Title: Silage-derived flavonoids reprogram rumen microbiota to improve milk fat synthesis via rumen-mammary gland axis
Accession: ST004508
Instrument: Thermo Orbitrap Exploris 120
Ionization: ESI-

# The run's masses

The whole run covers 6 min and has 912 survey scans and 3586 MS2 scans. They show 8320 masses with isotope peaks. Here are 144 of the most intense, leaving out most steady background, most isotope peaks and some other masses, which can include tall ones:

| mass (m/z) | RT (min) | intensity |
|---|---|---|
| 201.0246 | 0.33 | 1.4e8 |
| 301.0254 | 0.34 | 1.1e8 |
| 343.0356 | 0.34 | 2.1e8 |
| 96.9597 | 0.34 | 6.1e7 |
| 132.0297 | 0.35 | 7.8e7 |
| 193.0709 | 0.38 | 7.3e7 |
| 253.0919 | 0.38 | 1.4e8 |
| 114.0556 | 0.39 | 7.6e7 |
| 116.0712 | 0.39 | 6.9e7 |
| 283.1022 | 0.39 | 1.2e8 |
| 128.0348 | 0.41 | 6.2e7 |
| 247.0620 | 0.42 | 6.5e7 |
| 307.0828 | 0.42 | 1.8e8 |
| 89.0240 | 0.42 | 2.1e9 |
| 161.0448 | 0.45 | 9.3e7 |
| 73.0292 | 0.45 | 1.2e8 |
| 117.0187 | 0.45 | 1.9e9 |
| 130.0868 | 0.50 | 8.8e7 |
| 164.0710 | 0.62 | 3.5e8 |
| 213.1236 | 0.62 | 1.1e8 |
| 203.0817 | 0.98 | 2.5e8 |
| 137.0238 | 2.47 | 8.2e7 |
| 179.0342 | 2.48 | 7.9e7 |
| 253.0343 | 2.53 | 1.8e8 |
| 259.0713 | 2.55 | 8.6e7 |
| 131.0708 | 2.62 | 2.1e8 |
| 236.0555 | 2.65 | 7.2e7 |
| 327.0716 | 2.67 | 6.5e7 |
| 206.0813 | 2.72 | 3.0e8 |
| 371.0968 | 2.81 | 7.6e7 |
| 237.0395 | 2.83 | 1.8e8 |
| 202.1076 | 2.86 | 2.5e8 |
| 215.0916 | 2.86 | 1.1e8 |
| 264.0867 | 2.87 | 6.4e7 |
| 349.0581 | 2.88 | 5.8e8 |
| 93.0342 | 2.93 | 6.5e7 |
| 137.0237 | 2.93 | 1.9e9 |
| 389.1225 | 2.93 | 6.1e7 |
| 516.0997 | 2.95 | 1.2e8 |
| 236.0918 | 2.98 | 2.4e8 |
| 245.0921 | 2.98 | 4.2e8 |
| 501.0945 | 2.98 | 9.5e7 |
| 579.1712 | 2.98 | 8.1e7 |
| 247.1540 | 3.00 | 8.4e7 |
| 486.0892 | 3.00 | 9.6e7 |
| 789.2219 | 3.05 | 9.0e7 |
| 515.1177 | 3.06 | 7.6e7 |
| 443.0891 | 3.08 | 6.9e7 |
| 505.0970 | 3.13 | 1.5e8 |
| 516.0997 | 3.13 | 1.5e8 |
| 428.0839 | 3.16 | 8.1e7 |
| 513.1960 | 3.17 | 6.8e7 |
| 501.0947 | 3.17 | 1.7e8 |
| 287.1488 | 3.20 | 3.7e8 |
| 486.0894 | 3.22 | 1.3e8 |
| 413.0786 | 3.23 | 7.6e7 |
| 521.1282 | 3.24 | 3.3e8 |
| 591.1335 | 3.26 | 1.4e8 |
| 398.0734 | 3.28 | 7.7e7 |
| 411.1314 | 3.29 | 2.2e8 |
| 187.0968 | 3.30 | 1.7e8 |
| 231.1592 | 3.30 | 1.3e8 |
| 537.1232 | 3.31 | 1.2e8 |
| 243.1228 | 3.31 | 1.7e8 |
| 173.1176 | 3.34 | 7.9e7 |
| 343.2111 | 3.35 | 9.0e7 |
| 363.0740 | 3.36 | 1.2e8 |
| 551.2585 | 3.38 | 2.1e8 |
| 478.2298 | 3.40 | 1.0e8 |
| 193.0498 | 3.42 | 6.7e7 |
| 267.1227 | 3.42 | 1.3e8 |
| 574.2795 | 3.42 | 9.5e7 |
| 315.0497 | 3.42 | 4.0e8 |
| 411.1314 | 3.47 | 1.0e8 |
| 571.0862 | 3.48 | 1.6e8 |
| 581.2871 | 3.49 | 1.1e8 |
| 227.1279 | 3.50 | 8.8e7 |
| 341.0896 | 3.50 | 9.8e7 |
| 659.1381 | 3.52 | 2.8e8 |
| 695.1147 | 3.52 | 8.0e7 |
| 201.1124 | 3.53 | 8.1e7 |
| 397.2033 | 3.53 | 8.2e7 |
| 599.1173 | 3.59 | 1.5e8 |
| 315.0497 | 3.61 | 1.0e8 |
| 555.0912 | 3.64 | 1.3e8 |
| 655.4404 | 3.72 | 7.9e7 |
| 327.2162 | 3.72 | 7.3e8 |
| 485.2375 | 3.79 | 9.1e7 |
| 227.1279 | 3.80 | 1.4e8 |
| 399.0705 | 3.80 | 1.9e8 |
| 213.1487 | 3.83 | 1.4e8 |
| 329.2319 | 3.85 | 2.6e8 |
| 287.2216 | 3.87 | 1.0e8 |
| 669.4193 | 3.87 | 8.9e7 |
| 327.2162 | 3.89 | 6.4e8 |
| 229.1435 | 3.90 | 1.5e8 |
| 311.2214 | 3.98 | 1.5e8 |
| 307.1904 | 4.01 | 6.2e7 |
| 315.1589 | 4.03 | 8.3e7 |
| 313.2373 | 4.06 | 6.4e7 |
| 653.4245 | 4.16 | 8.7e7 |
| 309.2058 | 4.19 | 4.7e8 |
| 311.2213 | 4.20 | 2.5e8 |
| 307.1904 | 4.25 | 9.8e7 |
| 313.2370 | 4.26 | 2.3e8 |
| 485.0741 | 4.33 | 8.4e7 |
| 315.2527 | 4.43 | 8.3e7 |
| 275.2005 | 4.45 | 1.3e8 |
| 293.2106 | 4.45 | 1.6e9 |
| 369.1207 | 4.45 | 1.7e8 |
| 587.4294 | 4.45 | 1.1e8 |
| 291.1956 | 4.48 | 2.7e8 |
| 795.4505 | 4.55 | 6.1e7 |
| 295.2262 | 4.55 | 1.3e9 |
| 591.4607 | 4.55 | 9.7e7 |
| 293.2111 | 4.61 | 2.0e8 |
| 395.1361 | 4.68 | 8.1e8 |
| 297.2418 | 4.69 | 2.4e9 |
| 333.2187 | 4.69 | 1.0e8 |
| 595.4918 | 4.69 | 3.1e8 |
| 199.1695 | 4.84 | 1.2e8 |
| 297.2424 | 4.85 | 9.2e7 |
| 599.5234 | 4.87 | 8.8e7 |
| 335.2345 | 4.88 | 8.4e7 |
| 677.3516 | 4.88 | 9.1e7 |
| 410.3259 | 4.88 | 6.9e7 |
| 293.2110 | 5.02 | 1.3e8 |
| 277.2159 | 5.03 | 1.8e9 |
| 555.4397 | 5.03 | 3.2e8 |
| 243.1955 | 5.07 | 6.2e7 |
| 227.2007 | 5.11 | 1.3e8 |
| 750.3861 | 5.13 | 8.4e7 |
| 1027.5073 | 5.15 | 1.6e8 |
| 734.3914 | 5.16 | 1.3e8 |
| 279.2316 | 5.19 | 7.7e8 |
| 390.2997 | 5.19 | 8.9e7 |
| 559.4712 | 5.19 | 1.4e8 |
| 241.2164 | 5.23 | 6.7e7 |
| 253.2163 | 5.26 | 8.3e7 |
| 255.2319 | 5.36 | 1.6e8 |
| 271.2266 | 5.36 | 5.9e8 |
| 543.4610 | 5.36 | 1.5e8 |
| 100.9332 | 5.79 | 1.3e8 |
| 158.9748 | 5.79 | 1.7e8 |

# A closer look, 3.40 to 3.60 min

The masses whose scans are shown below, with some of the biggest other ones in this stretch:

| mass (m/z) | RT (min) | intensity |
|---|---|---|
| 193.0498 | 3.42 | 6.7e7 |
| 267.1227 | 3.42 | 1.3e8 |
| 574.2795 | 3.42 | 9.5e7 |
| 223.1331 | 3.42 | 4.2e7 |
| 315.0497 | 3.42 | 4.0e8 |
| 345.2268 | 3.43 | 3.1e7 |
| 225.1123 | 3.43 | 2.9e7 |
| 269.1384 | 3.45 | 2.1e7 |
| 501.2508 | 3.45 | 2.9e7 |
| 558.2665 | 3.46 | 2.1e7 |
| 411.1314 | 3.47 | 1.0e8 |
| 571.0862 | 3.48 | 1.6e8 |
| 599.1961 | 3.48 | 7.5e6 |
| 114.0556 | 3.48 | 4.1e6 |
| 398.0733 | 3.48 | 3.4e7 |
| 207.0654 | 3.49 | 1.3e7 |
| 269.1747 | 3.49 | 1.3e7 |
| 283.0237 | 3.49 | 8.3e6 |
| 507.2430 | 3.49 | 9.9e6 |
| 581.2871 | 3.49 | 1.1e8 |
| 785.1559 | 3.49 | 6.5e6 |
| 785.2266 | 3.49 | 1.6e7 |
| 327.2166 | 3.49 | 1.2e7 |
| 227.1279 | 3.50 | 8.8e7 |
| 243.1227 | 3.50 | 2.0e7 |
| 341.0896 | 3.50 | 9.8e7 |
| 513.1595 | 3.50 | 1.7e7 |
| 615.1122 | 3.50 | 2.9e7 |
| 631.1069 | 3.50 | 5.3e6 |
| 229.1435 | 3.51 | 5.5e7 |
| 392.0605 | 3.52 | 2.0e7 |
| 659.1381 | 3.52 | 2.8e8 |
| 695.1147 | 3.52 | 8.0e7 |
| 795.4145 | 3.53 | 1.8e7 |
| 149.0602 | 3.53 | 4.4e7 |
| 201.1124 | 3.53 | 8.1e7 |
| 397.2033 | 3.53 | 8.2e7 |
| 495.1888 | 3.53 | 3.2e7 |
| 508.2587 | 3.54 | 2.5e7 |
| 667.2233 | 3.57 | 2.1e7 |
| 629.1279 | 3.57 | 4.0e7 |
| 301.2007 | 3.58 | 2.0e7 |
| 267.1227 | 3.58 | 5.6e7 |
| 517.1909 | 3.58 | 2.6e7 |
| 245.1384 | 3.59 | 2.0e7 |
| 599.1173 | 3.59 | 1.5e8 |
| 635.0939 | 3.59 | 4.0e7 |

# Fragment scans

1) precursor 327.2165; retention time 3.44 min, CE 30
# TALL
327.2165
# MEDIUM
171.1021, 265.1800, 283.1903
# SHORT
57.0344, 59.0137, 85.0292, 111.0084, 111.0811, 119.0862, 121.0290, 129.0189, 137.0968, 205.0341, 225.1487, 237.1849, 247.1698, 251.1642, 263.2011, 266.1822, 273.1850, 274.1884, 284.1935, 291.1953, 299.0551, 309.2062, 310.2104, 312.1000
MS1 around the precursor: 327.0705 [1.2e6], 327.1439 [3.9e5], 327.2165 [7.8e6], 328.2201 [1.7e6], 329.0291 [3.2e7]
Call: Formula C18H32O5, ion [M-H]-. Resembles 9-epi-9-F1t-PhytoP (CCC1C(O)CC(O)C1C=CC(O)CCCCCCCC(=O)O) but not peak for peak; possibly an isomer. Chain isomers are possible.
Peak assignments: 59.0137 C2H3O2-; 111.0811 C7H11O-; 119.0862 C9H11-; 137.0968 C9H13O-; 171.1021 C9H15O3-; 237.1849 C15H25O2- loss of C3H6O3; 247.1698 C16H23O2-; 263.2011 C17H27O2- loss of CH2O2 + H2O; 265.1800 C16H25O3- loss of C2H6O2; 273.1850 C18H25O2- loss of 3 H2O; 283.1903 C16H27O4- loss of C2H4O; 291.1953 C18H27O3- loss of 2 H2O; 309.2062 C18H29O4- loss of H2O; 327.2165 C18H31O5- precursor

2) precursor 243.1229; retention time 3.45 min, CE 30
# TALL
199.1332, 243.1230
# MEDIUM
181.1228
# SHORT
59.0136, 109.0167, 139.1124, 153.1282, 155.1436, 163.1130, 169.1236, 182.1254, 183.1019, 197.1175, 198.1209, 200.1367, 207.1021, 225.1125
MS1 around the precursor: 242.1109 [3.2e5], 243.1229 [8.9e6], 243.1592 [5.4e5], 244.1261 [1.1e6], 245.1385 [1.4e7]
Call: The ion is C12H19O5-.
Peak assignments: 59.0136 C2H3O2-; 181.1228 C11H17O2- loss of CH2O3; 197.1175 C11H17O3- loss of CH2O2; 199.1332 C11H19O3- loss of CO2; 225.1125 C12H17O4- loss of H2O; 243.1230 C12H19O5- precursor

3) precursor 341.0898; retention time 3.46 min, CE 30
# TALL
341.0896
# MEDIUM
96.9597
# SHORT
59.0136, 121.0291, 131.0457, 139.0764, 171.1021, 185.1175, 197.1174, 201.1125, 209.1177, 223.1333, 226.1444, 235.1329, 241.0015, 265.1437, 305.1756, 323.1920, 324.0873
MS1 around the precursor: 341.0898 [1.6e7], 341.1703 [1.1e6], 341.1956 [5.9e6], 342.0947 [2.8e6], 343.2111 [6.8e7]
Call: Likely formula C12H22O9S ([M-H]-, ion C12H21O9S-).
Peak assignments: 59.0136 C2H3O2-; 96.9597 HO4S-; 121.0291 C7H5O2-; 139.0764 C8H11O2-; 171.1021 C9H15O3-; 185.1175 C10H17O3-; 197.1174 C11H17O3-; 201.1125 C10H17O4-; 241.0015 C6H9O8S-; 341.0896 C12H21O9S- precursor

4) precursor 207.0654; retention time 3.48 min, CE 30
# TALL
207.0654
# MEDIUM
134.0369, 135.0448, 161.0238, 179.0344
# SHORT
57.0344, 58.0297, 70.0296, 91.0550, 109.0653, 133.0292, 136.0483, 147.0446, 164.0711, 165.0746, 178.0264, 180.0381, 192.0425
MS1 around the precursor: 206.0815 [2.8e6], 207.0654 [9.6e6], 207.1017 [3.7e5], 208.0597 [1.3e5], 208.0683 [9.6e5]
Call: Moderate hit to Ethyl caffeate, CCOC(=O)C=Cc1ccc(O)c(O)c1; C11H12O4 as [M-H]-. The formula is firmer than the structure.
Peak assignments: 133.0292 C8H5O2- loss of C3H6O2; 134.0369 C8H6O2-•; 135.0448 C8H7O2- loss of C3H4O2; 161.0238 C9H5O3- loss of C2H6O; 178.0264 C9H6O4-•; 179.0344 C9H7O4- loss of C2H4; 207.0654 C11H11O4- precursor

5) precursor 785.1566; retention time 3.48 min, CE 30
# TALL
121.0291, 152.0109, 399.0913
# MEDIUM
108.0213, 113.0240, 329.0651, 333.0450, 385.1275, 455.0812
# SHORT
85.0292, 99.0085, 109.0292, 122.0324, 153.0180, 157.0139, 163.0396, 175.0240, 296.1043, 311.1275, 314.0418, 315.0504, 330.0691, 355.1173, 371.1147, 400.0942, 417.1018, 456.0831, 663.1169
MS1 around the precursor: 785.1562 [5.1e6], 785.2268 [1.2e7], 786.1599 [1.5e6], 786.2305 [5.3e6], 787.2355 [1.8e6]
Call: Tentative composition C36H33O20-. This scan alone may not settle the call. The spectrum may be mixed.
Peak assignments: 99.0085 C4H3O3-; 108.0213 C6H4O2-•; 109.0292 C6H5O2-; 113.0240 C5H5O3-; 121.0291 C7H5O2-; 152.0109 C7H4O4-•; 153.0180 C7H5O4-; 175.0240 C6H7O6-; 311.1275 C19H19O4-; 329.0651 C17H13O7-; 333.0450 C12H13O11-; 355.1173 C20H19O6-; 385.1275 C21H21O7-; 399.0913 C17H19O11-; 455.0812 C19H19O13-

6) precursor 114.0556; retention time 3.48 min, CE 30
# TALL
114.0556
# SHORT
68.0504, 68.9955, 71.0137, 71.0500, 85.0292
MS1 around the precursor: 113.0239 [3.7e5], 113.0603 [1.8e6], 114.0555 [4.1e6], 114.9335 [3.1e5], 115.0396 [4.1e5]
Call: The ion is C5H8NO2-.
Peak assignments: 68.0504 C4H6N- loss of CH2O2; 71.0137 C3H3O2- loss of C2H5N; 71.0500 C4H7O- loss of HNCO; 85.0292 C4H5O2- loss of CH3N; 114.0556 C5H8NO2- precursor

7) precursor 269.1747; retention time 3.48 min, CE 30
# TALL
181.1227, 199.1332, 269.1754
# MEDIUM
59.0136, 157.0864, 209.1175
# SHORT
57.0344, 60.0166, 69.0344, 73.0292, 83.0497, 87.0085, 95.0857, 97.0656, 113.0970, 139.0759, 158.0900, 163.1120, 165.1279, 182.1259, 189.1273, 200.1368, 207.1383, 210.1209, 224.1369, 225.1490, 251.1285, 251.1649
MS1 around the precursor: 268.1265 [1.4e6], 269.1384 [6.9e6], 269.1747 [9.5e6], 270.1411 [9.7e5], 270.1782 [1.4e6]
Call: Likely formula C15H26O4 ([M-H]-, ion C15H25O4-).
Peak assignments: 57.0344 C3H5O-; 59.0136 C2H3O2-; 69.0344 C4H5O-; 73.0292 C3H5O2-; 157.0864 C8H13O3-; 165.1279 C11H17O-; 181.1227 C11H17O2- loss of C4H8O2; 199.1332 C11H19O3- loss of C4H6O; 207.1383 C13H19O2- loss of C2H6O2; 209.1175 C12H17O3- loss of C3H8O; 225.1490 C13H21O3- loss of C2H4O; 269.1754 C15H25O4- precursor

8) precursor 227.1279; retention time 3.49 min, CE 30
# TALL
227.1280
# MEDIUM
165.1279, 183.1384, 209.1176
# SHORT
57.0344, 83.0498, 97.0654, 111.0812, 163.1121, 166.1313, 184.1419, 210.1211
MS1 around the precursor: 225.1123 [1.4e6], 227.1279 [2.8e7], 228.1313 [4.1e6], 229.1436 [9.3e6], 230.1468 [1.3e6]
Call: The ion is C12H19O4-.
Peak assignments: 111.0812 C7H11O-; 165.1279 C11H17O- loss of CH2O3; 183.1384 C11H19O2- loss of CO2; 209.1176 C12H17O3- loss of H2O; 227.1280 C12H19O4- precursor

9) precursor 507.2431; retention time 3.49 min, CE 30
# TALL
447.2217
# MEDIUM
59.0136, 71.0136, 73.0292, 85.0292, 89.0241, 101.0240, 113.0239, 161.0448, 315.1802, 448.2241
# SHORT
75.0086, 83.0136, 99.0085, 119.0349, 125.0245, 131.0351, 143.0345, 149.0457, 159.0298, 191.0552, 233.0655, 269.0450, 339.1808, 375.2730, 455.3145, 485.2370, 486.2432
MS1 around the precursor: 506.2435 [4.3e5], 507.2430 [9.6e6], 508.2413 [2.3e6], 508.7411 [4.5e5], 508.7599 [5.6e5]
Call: Likely formula C21H36O10 ([M+CH3COO]-, ion C23H39O12-). Likely class: Prenol lipids.
Peak assignments: 59.0136 C2H3O2-; 71.0136 C3H3O2-; 73.0292 C3H5O2-; 85.0292 C4H5O2-; 89.0241 C3H5O3-; 99.0085 C4H3O3-; 101.0240 C4H5O3-; 113.0239 C5H5O3-; 119.0349 C4H7O4-; 131.0351 C5H7O4-; 143.0345 C6H7O4-; 149.0457 C5H9O5-; 159.0298 C6H7O5-; 161.0448 C6H9O5-; 269.0450 C15H9O5-; 315.1802 C16H27O6-; 339.1808 C18H27O6-; 375.2730 C20H39O6-; 447.2217 C21H35O10- loss of C2H4O2

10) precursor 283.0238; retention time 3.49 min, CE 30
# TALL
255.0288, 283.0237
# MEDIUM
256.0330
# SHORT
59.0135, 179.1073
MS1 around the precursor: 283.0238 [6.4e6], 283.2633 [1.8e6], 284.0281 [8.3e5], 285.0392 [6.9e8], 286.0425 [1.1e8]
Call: Likely formula C15H8O6 ([M-H]-, ion C15H7O6-).

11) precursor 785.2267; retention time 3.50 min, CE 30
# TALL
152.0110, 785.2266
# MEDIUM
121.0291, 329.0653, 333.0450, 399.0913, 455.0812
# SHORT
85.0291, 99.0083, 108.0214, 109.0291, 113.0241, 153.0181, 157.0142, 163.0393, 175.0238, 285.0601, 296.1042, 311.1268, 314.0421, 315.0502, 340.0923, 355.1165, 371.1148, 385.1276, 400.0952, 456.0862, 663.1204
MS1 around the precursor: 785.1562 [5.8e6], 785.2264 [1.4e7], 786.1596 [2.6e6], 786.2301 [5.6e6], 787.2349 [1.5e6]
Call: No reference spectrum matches. No formula scored well. Small ions: 113.0241 C5H5O3-, 109.0291 C6H5O2-, 99.0083 C4H3O3-.

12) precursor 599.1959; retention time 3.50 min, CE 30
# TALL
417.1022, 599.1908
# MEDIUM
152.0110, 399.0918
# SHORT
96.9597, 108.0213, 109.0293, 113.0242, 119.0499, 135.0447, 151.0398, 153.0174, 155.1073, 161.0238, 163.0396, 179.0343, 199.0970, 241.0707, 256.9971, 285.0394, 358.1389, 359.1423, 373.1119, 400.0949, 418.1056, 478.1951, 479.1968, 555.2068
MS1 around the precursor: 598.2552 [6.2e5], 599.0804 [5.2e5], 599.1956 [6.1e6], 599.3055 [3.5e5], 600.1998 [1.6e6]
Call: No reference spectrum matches. No formula scored well. Small ions: 155.1073 C9H15O2-, 109.0293 C6H5O2-.

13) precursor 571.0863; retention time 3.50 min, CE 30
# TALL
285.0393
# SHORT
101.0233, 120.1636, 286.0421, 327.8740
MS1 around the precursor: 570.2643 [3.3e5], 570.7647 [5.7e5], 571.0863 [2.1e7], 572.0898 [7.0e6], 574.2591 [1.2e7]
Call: The ion is C30H19O12-.
Peak assignments: 285.0393 C15H9O6-

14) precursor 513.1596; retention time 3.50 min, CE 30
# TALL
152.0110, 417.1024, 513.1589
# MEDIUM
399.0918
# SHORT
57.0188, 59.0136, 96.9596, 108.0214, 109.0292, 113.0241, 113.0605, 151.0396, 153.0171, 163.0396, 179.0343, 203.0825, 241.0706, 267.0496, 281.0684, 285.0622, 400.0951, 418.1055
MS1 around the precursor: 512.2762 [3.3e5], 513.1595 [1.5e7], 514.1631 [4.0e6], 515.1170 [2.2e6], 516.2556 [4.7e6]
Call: Tentative composition C23H29O13-.
Peak assignments: 109.0292 C6H5O2-; 113.0605 C6H9O2-; 152.0110 C7H4O4-•; 399.0918 C17H19O11-; 417.1024 C17H21O12- loss of C6H8O; 513.1589 C23H29O13- precursor

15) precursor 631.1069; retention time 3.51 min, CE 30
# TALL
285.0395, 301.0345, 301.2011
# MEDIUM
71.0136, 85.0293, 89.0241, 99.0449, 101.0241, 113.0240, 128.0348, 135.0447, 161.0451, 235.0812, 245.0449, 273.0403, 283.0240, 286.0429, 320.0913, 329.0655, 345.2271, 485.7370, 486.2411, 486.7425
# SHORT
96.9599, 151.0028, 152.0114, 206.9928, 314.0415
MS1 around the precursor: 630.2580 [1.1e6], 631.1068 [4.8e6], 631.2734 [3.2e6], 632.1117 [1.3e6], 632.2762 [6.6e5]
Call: Tentative composition C32H23O14-.
Peak assignments: 71.0136 C3H3O2-; 85.0293 C4H5O2-; 89.0241 C3H5O3-; 99.0449 C5H7O2-; 101.0241 C4H5O3-; 113.0240 C5H5O3-; 135.0447 C8H7O2-; 161.0451 C6H9O5-; 245.0449 C13H9O5-; 273.0403 C14H9O6-; 285.0395 C15H9O6-; 301.0345 C15H9O7-; 329.0655 C17H13O7-

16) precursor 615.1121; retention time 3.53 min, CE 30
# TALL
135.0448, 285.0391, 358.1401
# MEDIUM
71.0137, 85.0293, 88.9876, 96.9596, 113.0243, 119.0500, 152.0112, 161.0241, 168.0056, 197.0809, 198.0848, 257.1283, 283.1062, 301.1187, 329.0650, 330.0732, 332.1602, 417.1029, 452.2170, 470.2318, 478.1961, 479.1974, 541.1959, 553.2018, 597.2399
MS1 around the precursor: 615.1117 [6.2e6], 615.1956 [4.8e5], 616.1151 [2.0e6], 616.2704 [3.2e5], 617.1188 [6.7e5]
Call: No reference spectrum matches. No formula scored well. Small ions: 113.0243 C5H5O3-, 85.0293 C4H5O2-, 71.0137 C3H3O2-. Often a marker: 113.0243 (hexuronic acid or hexose fragment); isomers are possible.

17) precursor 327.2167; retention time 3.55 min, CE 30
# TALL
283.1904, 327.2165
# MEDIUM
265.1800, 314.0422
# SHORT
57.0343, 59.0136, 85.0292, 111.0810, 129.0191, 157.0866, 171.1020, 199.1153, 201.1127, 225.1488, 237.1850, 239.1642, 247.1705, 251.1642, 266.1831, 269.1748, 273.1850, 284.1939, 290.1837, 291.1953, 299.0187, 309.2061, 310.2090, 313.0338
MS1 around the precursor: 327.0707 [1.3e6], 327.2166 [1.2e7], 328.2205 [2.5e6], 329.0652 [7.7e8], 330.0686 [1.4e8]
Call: The ion is C18H31O5-. Likely class: Fatty Acyls.
Peak assignments: 59.0136 C2H3O2-; 85.0292 C4H5O2-; 129.0191 C5H5O4-; 171.1020 C9H15O3-; 225.1488 C13H21O3-; 237.1850 C15H25O2- loss of C3H6O3; 251.1642 C15H23O3- loss of C3H8O2; 265.1800 C16H25O3- loss of C2H6O2; 273.1850 C18H25O2- loss of 3 H2O; 283.1904 C16H27O4- loss of C2H4O; 291.1953 C18H27O3- loss of 2 H2O; 309.2061 C18H29O4- loss of H2O; 327.2165 C18H31O5- precursor

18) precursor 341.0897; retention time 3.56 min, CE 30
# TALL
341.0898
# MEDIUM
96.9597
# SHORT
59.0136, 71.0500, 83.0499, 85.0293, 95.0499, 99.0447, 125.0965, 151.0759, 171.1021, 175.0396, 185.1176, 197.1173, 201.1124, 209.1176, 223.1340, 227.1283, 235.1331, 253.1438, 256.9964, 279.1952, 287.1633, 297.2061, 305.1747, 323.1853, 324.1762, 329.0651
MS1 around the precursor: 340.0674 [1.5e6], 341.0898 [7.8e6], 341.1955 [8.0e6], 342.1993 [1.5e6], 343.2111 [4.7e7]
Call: Likely formula C12H22O9S ([M-H]-, ion C12H21O9S-). This scan alone may not settle the call. The spectrum may be mixed.
Peak assignments: 59.0136 C2H3O2-; 71.0500 C4H7O-; 83.0499 C5H7O-; 85.0293 C4H5O2-; 95.0499 C6H7O-; 96.9597 HO4S-; 99.0447 C5H7O2-; 125.0965 C8H13O-; 151.0759 C9H11O2-; 171.1021 C9H15O3-; 175.0396 C10H7O3-; 185.1176 C10H17O3-; 197.1173 C11H17O3-; 201.1124 C10H17O4-; 256.9964 C6H9O9S- loss of C6H12; 341.0898 C12H21O9S- precursor

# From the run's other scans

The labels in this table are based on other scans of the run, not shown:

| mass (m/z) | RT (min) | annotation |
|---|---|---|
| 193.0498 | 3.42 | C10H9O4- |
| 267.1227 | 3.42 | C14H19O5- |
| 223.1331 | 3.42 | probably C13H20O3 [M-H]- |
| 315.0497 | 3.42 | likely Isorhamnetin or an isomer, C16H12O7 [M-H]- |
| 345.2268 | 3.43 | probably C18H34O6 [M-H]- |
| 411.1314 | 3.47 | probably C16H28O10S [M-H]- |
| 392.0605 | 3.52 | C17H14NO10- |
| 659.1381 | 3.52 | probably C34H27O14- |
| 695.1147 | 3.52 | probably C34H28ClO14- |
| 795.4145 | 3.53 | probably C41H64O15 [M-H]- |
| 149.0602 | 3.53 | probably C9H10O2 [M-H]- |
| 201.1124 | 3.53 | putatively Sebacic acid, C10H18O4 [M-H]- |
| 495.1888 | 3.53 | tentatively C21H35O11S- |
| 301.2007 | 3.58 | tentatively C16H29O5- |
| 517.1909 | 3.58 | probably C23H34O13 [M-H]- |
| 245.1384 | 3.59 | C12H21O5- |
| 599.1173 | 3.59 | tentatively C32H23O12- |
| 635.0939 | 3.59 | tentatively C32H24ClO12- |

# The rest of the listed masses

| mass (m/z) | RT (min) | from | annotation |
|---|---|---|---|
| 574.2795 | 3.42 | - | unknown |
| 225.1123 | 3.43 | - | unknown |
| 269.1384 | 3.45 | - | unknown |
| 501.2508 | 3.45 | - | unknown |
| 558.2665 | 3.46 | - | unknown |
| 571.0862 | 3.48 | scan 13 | C30H19O12- |
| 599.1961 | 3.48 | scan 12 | unknown |
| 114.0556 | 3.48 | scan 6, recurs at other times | C5H8NO2- (perhaps background, or a peak's tail) |
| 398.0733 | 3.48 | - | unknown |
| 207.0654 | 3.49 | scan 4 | tentatively Ethyl caffeate or an isomer, C11H12O4 [M-H]- |
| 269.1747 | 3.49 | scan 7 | probably C15H26O4 [M-H]- |
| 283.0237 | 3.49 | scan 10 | probably C15H8O6 [M-H]- |
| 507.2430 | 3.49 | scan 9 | probably C21H36O10 [M+CH3COO]- |
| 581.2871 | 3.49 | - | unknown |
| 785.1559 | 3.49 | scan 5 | tentatively C36H33O20- (the spectrum may be mixed) |
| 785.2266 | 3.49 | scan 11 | unknown |
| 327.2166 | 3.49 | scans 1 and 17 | tentatively 9-epi-9-F1t-PhytoP or an isomer, C18H32O5 [M-H]- |
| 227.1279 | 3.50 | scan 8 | C12H19O4- |
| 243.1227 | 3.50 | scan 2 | C12H19O5- |
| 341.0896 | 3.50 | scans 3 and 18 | probably C12H22O9S [M-H]- |
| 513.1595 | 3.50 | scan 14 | tentatively C23H29O13- |
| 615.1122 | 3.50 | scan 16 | unknown |
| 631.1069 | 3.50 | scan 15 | tentatively C32H23O14- |
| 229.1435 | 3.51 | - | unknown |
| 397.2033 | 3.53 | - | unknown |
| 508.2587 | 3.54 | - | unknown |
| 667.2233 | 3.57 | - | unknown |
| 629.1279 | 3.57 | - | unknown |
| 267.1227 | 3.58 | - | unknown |